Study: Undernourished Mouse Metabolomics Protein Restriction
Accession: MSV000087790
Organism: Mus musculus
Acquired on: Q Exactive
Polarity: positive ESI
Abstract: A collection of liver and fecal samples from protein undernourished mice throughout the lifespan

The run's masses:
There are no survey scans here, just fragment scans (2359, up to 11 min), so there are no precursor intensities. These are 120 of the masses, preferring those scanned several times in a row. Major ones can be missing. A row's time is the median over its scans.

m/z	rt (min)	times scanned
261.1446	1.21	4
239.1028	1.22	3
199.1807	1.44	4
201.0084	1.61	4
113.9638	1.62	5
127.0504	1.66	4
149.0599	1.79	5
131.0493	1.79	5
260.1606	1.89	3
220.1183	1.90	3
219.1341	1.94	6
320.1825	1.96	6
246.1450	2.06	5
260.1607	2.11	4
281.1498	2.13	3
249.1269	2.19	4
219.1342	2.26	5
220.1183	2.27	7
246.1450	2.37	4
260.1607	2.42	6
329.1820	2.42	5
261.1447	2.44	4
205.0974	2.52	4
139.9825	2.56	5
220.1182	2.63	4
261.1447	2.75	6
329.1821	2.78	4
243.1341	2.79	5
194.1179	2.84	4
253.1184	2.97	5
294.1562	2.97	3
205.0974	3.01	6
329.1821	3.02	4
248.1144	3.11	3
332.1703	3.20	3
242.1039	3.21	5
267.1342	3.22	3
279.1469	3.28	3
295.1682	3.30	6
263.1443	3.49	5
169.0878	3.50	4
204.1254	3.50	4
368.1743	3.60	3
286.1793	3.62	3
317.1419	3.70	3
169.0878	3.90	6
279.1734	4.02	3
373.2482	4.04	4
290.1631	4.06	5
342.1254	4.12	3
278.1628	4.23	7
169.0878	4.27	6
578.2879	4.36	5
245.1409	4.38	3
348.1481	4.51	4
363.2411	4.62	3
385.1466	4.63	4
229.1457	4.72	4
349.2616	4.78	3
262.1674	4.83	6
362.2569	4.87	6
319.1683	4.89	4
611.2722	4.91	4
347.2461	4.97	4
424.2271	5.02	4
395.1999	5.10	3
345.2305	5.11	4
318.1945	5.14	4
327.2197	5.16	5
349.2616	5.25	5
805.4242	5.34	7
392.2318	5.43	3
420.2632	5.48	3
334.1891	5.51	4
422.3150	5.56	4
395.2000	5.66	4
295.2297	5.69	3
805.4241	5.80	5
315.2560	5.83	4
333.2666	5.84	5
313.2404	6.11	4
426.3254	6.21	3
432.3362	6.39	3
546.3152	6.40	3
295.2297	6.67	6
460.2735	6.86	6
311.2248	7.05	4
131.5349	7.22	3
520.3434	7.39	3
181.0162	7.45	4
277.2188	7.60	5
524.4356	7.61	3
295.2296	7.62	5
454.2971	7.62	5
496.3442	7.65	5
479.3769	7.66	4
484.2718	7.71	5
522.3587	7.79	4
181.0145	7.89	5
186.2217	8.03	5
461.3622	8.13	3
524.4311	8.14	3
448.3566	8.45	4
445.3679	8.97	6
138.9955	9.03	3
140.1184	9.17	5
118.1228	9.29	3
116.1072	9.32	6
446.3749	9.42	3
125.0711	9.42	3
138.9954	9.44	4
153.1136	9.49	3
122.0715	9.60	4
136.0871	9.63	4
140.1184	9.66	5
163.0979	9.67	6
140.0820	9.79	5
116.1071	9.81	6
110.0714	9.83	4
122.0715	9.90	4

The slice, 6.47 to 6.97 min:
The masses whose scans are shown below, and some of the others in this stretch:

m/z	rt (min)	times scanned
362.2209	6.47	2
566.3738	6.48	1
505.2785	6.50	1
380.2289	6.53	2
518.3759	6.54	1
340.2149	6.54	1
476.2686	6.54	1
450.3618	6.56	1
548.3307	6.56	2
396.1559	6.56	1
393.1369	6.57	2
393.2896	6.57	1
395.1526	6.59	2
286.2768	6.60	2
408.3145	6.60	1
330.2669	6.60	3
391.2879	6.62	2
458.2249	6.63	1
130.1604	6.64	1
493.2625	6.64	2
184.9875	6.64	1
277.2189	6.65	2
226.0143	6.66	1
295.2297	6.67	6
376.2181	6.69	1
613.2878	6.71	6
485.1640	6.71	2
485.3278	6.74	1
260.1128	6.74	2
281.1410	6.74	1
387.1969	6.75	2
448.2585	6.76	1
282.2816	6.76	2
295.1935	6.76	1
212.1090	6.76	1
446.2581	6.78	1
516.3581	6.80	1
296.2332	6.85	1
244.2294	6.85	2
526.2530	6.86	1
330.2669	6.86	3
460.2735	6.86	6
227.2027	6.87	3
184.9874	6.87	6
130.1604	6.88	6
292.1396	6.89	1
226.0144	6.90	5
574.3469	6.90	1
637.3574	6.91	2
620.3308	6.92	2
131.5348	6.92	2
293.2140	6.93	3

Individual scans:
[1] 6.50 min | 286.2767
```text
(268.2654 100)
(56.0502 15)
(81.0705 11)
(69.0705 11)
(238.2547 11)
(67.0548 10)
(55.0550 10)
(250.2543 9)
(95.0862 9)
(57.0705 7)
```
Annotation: Neutral losses: H2O to 268.2654. C17H36NO2+; most likely C17H35NO2 as [M+H]+. No structure assigned. A better scan would help confirm this. Estimated probability 0.89.

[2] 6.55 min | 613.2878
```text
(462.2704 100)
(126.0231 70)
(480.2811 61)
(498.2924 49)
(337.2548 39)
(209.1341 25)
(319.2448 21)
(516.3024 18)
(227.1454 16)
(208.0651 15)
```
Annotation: Assigned ions: 498.2924 C23H48NO6S2+, 126.0231 C2H8NO3S+. [M+NH4]+ of C26H45NO10S2; a weak lead is 3-Sulfocholyltaurine, CC(CCC(=O)NCCS(=O)(=O)O)C1CCC2C3C(O)CC4CC(OS(=O)(=O)O)CCC4(C)C3CC(O)C12C or something close to it. Estimated probability 0.52.
Chance of each structure for C26H45NO10S2 [M+NH4]+:
- 3-Sulfocholyltaurine, CC(CCC(=O)NCCS(=O)(=O)O)C1CCC2C3C(O)CC4CC(OS(=O)(=O)O)CCC4(C)C3CC(O)C12C, p=26%
- CC(CCC(=O)NCCS(=O)(=O)O)C1CCC2C3C(OS(=O)(=O)O)CC4CC(O)CCC4(C)C3CC(O)C12C, p=16%
- other, p=58%

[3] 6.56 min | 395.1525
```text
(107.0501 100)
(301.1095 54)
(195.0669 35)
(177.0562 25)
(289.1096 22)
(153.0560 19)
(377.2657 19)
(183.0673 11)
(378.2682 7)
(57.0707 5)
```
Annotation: Best ion formula, uncertain: C23H23O6+. A better scan would help confirm this. Estimated probability 0.76.

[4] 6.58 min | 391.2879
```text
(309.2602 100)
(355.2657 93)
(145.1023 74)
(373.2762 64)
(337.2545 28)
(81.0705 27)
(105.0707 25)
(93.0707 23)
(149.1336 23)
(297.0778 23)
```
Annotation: Losses: H4O2 (two waters) to 355.2657. [M+H]+, C24H38O4, CC(CCC(=O)O)C1CCC2C3CCC4CC(O)CCC4(C)C3CC(=O)C12C, 12-Ketolithocholic acid [level 2]

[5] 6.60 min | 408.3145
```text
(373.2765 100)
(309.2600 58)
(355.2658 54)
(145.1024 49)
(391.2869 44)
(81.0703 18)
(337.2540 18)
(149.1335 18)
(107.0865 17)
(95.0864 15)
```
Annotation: Elutes with scan 4, and together they fit one molecule, C24H38O4, as [M+H]+ there and [M+NH4]+ here. Fragment formulas: 373.2765 C24H37O3+, 309.2600 C23H33+. Neutral formula C24H38O4 ([M+NH4]+); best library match 12-Ketolithocholic acid, SMILES CC(CCC(=O)O)C1CCC2C3CCC4CC(O)CCC4(C)C3CC(=O)C12C. Regioisomers cannot be ruled out by MS2.

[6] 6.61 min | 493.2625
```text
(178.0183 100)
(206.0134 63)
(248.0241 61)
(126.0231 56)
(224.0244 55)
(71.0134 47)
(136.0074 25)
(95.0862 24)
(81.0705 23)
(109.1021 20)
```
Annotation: Low-mass fragments fit 71.0134 C3H3O2+. No confident formula. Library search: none.

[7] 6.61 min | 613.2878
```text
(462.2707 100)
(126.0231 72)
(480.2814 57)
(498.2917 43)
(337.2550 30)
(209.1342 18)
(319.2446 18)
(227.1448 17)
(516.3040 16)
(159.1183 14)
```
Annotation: Peaks explained: 498.2917 C23H48NO6S2+, 227.1448 C16H19O+, 126.0231 C2H8NO3S+. [M+NH4]+ of C26H45NO10S2; a weak lead is 3-Sulfocholyltaurine, CC(CCC(=O)NCCS(=O)(=O)O)C1CCC2C3C(O)CC4CC(OS(=O)(=O)O)CCC4(C)C3CC(O)C12C or something close to it. Estimated probability 0.52.
Chance of each structure for C26H45NO10S2 [M+NH4]+:
- 3-Sulfocholyltaurine, CC(CCC(=O)NCCS(=O)(=O)O)C1CCC2C3C(O)CC4CC(OS(=O)(=O)O)CCC4(C)C3CC(O)C12C, p=26%
- CC(CCC(=O)NCCS(=O)(=O)O)C1CCC2C3C(OS(=O)(=O)O)CC4CC(O)CCC4(C)C3CC(O)C12C, p=16%
- other, p=58%

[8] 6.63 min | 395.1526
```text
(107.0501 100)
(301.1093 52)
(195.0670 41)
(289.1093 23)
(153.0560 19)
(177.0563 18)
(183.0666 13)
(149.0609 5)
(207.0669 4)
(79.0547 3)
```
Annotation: Assigned product ions: 301.1093 C17H17O5+, 289.1093 C16H17O5+, 195.0670 C10H11O4+, 107.0501 C7H7O+. [M+H]+ of C23H22O6; best candidate, uncertain: COc1cc(O)c(Cc2ccccc2O)c(O)c1C(=O)CCc1ccc(O)cc1. Estimated probability 0.60. Likely class: Diarylheptanoids.
Chance of each structure for C23H22O6 [M+H]+:
- COc1cc(O)c(Cc2ccccc2O)c(O)c1C(=O)CCc1ccc(O)cc1, p=60%
- other, p=40%

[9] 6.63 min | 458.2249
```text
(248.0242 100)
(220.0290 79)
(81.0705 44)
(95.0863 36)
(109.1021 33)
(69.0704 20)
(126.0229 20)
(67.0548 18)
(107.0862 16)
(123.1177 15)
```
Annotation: Low-mass fragments fit 69.0704 C5H9+. Candidate ion formulas, none certain: C22H36NO7S+ 0.15. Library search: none.

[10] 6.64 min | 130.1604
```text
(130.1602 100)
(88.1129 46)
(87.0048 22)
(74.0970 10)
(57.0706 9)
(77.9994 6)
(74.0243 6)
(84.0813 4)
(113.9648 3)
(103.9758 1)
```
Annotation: Neutral losses: C3H6 to 88.1129, C4H8 to 74.0970. Ion formula C8H20N+; adduct and structure open. A better scan would help confirm this. Estimated probability 0.97.

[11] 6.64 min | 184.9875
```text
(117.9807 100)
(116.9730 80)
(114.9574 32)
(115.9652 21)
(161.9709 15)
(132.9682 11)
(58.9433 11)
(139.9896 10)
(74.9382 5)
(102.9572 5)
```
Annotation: Reads as inorganic or metal-containing ion. Estimated probability 0.80.

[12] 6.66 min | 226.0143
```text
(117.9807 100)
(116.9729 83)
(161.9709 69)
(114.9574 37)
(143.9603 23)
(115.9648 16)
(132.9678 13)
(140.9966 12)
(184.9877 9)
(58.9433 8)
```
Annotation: Reads as inorganic or metal-containing ion. Estimated probability 0.80.

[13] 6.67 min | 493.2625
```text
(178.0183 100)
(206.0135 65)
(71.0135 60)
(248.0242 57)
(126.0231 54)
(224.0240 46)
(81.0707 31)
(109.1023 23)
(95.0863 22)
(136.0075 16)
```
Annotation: Low-mass fragments fit 71.0135 C3H3O2+. No confident formula. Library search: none.

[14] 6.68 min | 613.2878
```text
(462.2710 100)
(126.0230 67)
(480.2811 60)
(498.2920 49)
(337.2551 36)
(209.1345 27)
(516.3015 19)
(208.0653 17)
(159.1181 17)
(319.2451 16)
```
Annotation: Assigned ions: 516.3015 C26H46NO7S+, 498.2920 C23H48NO6S2+, 208.0653 C7H14NO4S+, 126.0230 C2H8NO3S+. [M+NH4]+ of C26H45NO10S2; a weak lead is 3-Sulfocholyltaurine, CC(CCC(=O)NCCS(=O)(=O)O)C1CCC2C3C(O)CC4CC(OS(=O)(=O)O)CCC4(C)C3CC(O)C12C or something close to it. Estimated probability 0.52.
Chance of each structure for C26H45NO10S2 [M+NH4]+:
- 3-Sulfocholyltaurine, CC(CCC(=O)NCCS(=O)(=O)O)C1CCC2C3C(O)CC4CC(OS(=O)(=O)O)CCC4(C)C3CC(O)C12C, p=26%
- CC(CCC(=O)NCCS(=O)(=O)O)C1CCC2C3C(OS(=O)(=O)O)CC4CC(O)CCC4(C)C3CC(O)C12C, p=16%
- other, p=58%

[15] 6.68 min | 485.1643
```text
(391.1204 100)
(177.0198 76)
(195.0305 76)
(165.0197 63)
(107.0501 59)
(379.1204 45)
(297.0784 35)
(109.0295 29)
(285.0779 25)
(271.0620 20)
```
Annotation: C29H25O7+; most likely C29H24O7 as [M+H]+. No structure assigned. Estimated probability 0.92. Likely class: Diarylheptanoids. A better scan would help confirm this.

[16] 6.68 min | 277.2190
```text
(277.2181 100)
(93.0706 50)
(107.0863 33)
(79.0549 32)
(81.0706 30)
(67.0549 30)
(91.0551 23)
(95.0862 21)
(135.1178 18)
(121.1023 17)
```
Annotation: Fragment formulas: 107.0863 C8H11+, 93.0706 C7H9+, 81.0706 C6H9+, 79.0549 C6H7+. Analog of FA 18:3;O; mass difference -18.0106, -H2O. (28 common, 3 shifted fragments) Ion formula C18H29O2+. Most simply water lost: an anhydro form, or an in-source dehydration ion of the same compound, position undetermined. The link is tentative.

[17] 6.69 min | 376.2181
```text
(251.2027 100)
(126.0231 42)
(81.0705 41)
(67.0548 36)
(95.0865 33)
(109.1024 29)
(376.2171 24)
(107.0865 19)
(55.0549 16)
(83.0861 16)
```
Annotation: Assigned ions: 251.2027 C16H27O2+, 126.0231 C2H8NO3S+, 109.1024 C8H13+, 95.0865 C7H11+, 81.0705 C6H9+, 67.0548 C5H7+. A weak lead: FA 16:2;O amide of taurine, C18H33NO5S, [M+H]+. Estimated probability 0.61.

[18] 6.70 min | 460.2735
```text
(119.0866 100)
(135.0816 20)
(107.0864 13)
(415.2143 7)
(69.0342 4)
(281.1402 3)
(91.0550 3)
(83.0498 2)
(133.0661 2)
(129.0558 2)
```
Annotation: Best ion formula, uncertain: C26H38NO6+. A better scan would help confirm this. Estimated probability 0.69.

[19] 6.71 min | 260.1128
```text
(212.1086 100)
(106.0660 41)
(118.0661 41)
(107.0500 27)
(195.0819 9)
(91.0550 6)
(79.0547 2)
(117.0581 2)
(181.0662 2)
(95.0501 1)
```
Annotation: Assigned product ions: 212.1086 C14H14NO+, 195.0819 C14H11O+, 118.0661 C8H8N+, 107.0500 C7H7O+, 106.0660 C7H8N+, 91.0550 C7H7+. C15H18NOS+; most likely C15H17NOS as [M+H]+. No structure assigned. Estimated probability 0.99.
Chance of each structure for C15H17NOS [M+H]+:
- CSCc1ccccc1NCc1ccccc1O (in silico), p=20%
- other, p=80%

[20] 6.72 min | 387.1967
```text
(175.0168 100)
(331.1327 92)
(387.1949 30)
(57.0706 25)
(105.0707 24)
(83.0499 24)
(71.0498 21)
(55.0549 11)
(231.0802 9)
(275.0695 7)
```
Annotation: Neutral losses: C4H8 to 331.1327. Best ion formula, uncertain: C21H27N2O5+. A better scan would help confirm this. Estimated probability 0.74.

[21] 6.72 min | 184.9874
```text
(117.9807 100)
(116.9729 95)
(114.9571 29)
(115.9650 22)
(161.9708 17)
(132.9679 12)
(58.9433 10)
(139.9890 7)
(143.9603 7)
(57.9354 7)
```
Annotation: Reads as inorganic or metal-containing ion. Estimated probability 0.80.

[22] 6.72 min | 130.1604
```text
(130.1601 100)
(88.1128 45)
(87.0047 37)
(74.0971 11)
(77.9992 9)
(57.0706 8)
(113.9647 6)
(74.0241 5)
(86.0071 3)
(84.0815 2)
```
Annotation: Neutral losses: C3H6 to 88.1128, C4H8 to 74.0971. Ion formula C8H20N+; adduct and structure open. A better scan would help confirm this. Estimated probability 0.98.

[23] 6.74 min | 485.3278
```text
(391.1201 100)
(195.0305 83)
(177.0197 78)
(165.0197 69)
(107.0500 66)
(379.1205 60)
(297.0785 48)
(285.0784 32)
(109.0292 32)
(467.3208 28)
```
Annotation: Neutral losses: H2O to 467.3208. Best ion formula, uncertain: C30H45O5+. Another ion of the same compound would help confirm this. Estimated probability 0.76.

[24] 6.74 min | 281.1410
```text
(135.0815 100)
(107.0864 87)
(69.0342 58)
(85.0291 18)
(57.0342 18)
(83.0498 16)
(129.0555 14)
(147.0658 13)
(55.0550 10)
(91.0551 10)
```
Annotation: Fragments: 135.0815 C9H11O+, 107.0864 C8H11+, 85.0291 C4H5O2+, 83.0498 C5H7O+, 69.0342 C4H5O+, 57.0342 C3H5O+. Ion formula C15H21O5+; adduct and structure open. Estimated probability 1.00.
Chance of each structure for C15H22O6 [M+H-H2O]+:
- Cc1ccc(C2OC(CO)C(O)C(C(O)CO)O2)cc1C, p=18%
- Cc1ccc(C2OCC(O)C(C(O)C(O)CO)O2)cc1C, p=8%
- other, p=74%

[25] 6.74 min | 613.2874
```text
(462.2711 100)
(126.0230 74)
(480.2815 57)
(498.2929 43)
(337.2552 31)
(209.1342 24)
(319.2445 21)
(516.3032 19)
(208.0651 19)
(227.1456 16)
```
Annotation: Assigned ions: 498.2929 C23H48NO6S2+, 126.0230 C2H8NO3S+. [M+NH4]+ of C26H45NO10S2; a weak lead is 3-Sulfocholyltaurine, CC(CCC(=O)NCCS(=O)(=O)O)C1CCC2C3C(O)CC4CC(OS(=O)(=O)O)CCC4(C)C3CC(O)C12C or something close to it. Estimated probability 0.52.
Chance of each structure for C26H45NO10S2 [M+NH4]+:
- 3-Sulfocholyltaurine, CC(CCC(=O)NCCS(=O)(=O)O)C1CCC2C3C(O)CC4CC(OS(=O)(=O)O)CCC4(C)C3CC(O)C12C, p=26%
- CC(CCC(=O)NCCS(=O)(=O)O)C1CCC2C3C(OS(=O)(=O)O)CC4CC(O)CCC4(C)C3CC(O)C12C, p=16%
- other, p=58%

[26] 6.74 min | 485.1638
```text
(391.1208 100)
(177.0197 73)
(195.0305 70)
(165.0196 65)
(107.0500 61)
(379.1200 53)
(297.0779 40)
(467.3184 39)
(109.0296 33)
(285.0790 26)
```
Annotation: Peaks explained: 391.1208 C23H19O6+, 379.1200 C22H19O6+, 195.0305 C9H7O5+, 177.0197 C9H5O4+, 165.0196 C8H5O4+, 107.0500 C7H7O+. C29H25O7+; most likely C29H24O7 as [M+H]+. No structure assigned. Estimated probability 0.98.

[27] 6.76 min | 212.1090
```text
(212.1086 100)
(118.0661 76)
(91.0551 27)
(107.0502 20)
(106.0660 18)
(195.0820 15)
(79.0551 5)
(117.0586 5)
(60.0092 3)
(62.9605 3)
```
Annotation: Ion formula C14H14NO+; adduct and structure open. Estimated probability 1.00.

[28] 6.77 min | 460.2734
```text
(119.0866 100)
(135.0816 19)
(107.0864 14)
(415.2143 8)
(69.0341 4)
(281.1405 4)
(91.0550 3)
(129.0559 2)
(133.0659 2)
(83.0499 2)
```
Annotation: Best ion formula, uncertain: C26H38NO6+. A better scan would help confirm this. Estimated probability 0.68.

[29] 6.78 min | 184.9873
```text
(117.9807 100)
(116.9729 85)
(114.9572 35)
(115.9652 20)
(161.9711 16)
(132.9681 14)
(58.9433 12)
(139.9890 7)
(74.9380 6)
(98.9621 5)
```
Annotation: Reads as inorganic or metal-containing ion. Estimated probability 0.80.

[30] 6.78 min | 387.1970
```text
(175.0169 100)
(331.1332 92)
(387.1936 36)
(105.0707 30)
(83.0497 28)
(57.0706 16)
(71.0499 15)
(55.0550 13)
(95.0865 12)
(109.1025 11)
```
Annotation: Neutral losses: C4H8 to 331.1332. Best ion formula, uncertain: C21H27N2O5+. A better scan would help confirm this. Estimated probability 0.72.

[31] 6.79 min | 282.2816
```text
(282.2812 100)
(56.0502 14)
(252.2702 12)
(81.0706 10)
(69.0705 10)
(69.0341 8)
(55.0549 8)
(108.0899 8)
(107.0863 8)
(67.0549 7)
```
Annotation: Neutral losses: CH2O to 252.2702. Peaks explained: 252.2702 C17H34N+, 81.0706 C6H9+, 69.0705 C5H9+, 69.0341 C4H5O+, 56.0502 C3H6N+, 55.0549 C4H7+. C18H36NO+; most likely C18H35NO as [M+H]+. No structure assigned. Estimated probability 0.71.
Chance of each structure for C18H35NO [M+H]+:
- azacyclooctadecane-2-carbaldehyde, O=CC1CCCCCCCCCCCCCCCCN1, p=6%
- other, p=94%

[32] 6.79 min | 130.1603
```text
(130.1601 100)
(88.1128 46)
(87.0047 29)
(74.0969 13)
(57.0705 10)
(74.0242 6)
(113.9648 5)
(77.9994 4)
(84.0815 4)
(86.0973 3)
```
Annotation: Neutral losses: C3H6 to 88.1128, C4H8 to 74.0969. Ion formula C8H20N+; adduct and structure open. A better scan would help confirm this. Estimated probability 0.98.

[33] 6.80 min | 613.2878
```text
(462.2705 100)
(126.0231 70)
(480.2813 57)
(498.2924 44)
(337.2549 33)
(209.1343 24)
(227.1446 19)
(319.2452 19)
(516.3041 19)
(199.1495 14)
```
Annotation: Fragment formulas: 498.2924 C23H48NO6S2+, 227.1446 C16H19O+, 126.0231 C2H8NO3S+. [M+NH4]+ of C26H45NO10S2; a weak lead is 3-Sulfocholyltaurine, CC(CCC(=O)NCCS(=O)(=O)O)C1CCC2C3C(O)CC4CC(OS(=O)(=O)O)CCC4(C)C3CC(O)C12C or something close to it. Estimated probability 0.52.
Chance of each structure for C26H45NO10S2 [M+NH4]+:
- 3-Sulfocholyltaurine, CC(CCC(=O)NCCS(=O)(=O)O)C1CCC2C3C(O)CC4CC(OS(=O)(=O)O)CCC4(C)C3CC(O)C12C, p=26%
- CC(CCC(=O)NCCS(=O)(=O)O)C1CCC2C3C(OS(=O)(=O)O)CC4CC(O)CCC4(C)C3CC(O)C12C, p=16%
- other, p=58%

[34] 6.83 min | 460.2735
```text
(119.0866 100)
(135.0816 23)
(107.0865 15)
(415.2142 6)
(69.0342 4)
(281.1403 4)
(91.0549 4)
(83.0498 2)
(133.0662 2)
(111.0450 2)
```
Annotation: Best ion formula, uncertain: C26H38NO6+. A better scan would help confirm this. Estimated probability 0.68.

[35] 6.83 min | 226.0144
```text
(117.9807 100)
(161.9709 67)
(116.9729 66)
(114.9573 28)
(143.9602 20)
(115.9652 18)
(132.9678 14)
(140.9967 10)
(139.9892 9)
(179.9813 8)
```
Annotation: Reads as inorganic or metal-containing ion. Estimated probability 0.80.

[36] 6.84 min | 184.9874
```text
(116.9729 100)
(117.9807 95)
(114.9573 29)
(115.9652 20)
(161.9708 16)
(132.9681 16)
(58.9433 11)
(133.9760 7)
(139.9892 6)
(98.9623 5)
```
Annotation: Reads as inorganic or metal-containing ion. Estimated probability 0.80.

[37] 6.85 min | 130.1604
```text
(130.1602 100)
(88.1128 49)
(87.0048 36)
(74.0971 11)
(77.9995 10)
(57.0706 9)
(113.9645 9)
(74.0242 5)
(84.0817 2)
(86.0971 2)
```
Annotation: Neutral losses: C3H6 to 88.1128, C4H8 to 74.0971. Ion formula C8H20N+; adduct and structure open. Estimated probability 0.98. Likely class: Organonitrogen compounds. A better scan would help confirm this.

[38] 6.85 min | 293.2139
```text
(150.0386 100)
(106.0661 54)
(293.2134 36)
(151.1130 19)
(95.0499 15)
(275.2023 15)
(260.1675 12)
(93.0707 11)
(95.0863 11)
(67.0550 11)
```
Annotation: Neutral losses: H2O to 275.2023. Best ion formula, uncertain: C18H29O3+. Some main peaks are unassigned, so the spectrum may be mixed.

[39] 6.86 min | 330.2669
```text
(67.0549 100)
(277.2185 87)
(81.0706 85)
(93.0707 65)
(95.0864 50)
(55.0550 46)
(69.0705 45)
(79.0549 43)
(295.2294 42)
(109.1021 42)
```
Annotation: Neutral losses: H2O + NH3 to 295.2294. C18H36NO4+; most likely C18H32O4 as [M+NH4]+. No structure assigned. A better scan would help confirm this. Estimated probability 0.87.

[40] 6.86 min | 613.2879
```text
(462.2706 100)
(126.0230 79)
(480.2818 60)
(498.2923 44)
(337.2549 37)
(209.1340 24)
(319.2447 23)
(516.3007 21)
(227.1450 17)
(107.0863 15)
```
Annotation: [M+NH4]+ of C26H45NO10S2; a weak lead is 3-Sulfocholyltaurine, CC(CCC(=O)NCCS(=O)(=O)O)C1CCC2C3C(O)CC4CC(OS(=O)(=O)O)CCC4(C)C3CC(O)C12C or something close to it. Estimated probability 0.52.
Chance of each structure for C26H45NO10S2 [M+NH4]+:
- 3-Sulfocholyltaurine, CC(CCC(=O)NCCS(=O)(=O)O)C1CCC2C3C(O)CC4CC(OS(=O)(=O)O)CCC4(C)C3CC(O)C12C, p=26%
- CC(CCC(=O)NCCS(=O)(=O)O)C1CCC2C3C(OS(=O)(=O)O)CC4CC(O)CCC4(C)C3CC(O)C12C, p=16%
- other, p=58%

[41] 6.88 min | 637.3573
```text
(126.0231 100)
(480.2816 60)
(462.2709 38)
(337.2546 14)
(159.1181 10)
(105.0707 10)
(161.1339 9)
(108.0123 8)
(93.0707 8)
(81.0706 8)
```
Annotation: Fragment formulas: 480.2816 C26H42NO5S+, 462.2709 C26H40NO4S+, 126.0231 C2H8NO3S+. C33H53N2O8S+; most likely C33H49NO8S as [M+NH4]+. No structure assigned. Estimated probability 0.90. Likely class: Steroids and steroid derivatives.

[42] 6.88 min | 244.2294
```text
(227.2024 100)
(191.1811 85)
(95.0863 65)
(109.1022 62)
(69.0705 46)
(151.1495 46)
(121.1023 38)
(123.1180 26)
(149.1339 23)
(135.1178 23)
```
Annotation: Ion formula C14H30NO2+; adduct and structure open. Another ion of the same compound would help confirm this. Estimated probability 0.96.

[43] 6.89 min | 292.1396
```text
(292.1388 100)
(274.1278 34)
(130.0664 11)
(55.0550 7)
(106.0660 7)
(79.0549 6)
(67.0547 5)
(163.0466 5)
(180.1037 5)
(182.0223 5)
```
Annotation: Neutral losses: H2O to 274.1278. Candidate ion formulas, none certain: C16H22NO2S+ 0.65. Top candidate: [M+H]+ of C16H21NO2S. If C16H22NO2S+: peaks explained: 274.1278 C16H20NOS+, 130.0664 C9H8N+, 106.0660 C7H8N+, 79.0549 C6H7+, 67.0547 C5H7+, 55.0550 C4H7+. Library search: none.

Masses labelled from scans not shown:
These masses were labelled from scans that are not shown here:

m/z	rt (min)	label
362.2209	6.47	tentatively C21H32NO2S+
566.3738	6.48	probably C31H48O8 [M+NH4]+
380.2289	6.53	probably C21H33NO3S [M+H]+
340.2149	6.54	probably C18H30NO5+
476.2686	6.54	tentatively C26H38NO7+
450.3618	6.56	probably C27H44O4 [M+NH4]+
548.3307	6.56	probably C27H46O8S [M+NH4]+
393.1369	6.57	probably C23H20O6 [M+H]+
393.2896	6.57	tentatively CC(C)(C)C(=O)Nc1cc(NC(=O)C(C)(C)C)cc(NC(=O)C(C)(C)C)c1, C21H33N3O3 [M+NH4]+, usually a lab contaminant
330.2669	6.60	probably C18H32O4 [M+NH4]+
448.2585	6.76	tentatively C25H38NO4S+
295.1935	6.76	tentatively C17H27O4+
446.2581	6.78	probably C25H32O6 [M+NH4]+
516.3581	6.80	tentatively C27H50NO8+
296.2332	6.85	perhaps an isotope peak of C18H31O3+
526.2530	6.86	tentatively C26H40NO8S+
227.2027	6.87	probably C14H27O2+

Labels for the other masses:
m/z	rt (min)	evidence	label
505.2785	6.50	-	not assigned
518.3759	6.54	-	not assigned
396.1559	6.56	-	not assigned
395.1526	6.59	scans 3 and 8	tentatively COc1cc(O)c(Cc2ccccc2O)c(O)c1C(=O)CCc1ccc(O)cc1, C23H22O6 [M+H]+
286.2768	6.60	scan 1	probably C17H35NO2 [M+H]+
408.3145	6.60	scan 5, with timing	probably [M+NH4]+ of the molecule that gives 391.2879 (putatively 12-Ketolithocholic acid)
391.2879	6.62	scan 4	putatively 12-Ketolithocholic acid, C24H38O4 [M+H]+
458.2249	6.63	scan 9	not assigned
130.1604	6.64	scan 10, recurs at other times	probably C8H20N+ (perhaps background, or a peak's tail)
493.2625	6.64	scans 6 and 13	not assigned
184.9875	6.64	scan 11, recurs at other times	probably an inorganic or metal-containing ion (perhaps background, or a peak's tail)
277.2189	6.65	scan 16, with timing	probably [M+H-2H2O]+ of the molecule that gives 330.2669 (C18H32O4)
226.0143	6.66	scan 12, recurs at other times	probably an inorganic or metal-containing ion (perhaps background, or a peak's tail)
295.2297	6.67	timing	probably [M+H-H2O]+ of the molecule that gives 330.2669 (C18H32O4)
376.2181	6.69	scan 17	tentatively FA 16:2;O amide of taurine, C18H33NO5S [M+H]+
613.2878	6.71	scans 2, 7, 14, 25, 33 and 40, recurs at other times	tentatively 3-Sulfocholyltaurine or an isomer, C26H45NO10S2 [M+NH4]+ (perhaps background, or a peak's tail)
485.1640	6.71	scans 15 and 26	probably C29H24O7 [M+H]+
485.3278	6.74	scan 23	tentatively C30H45O5+
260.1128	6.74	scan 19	probably C15H17NOS [M+H]+
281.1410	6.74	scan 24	C15H21O5+
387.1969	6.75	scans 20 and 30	tentatively C21H27N2O5+
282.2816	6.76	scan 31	probably C18H35NO [M+H]+
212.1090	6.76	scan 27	C14H14NO+
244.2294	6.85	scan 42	probably C14H30NO2+
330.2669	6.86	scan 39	probably C18H32O4 [M+NH4]+
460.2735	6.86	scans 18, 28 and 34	tentatively C26H38NO6+
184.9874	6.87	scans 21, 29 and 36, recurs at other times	probably an inorganic or metal-containing ion (perhaps background, or a peak's tail)
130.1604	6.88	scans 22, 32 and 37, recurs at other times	probably C8H20N+ (perhaps background, or a peak's tail)
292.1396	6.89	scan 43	not assigned
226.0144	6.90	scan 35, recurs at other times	probably an inorganic or metal-containing ion (perhaps background, or a peak's tail)
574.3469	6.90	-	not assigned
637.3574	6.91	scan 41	probably C33H49NO8S [M+NH4]+
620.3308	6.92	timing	probably [M+H]+ of the molecule that gives 637.3574 (C33H49NO8S)
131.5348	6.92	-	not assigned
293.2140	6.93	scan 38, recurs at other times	tentatively C18H29O3+ (the spectrum may be mixed) (perhaps background, or a peak's tail)

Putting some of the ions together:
- At 6.60 min, 3 masses probably come from one molecule, C18H32O4: 330.2669 [M+NH4]+, 295.2297 [M+H-H2O]+ and 277.2189 [M+H-2H2O]+.
- At 6.62 min, 2 masses probably come from one molecule, putatively 12-Ketolithocholic acid (C24H38O4): 391.2879 [M+H]+ and 408.3145 [M+NH4]+.
- At 6.91 min, 2 masses probably come from one molecule, C33H49NO8S: 637.3574 [M+NH4]+ and 620.3308 [M+H]+.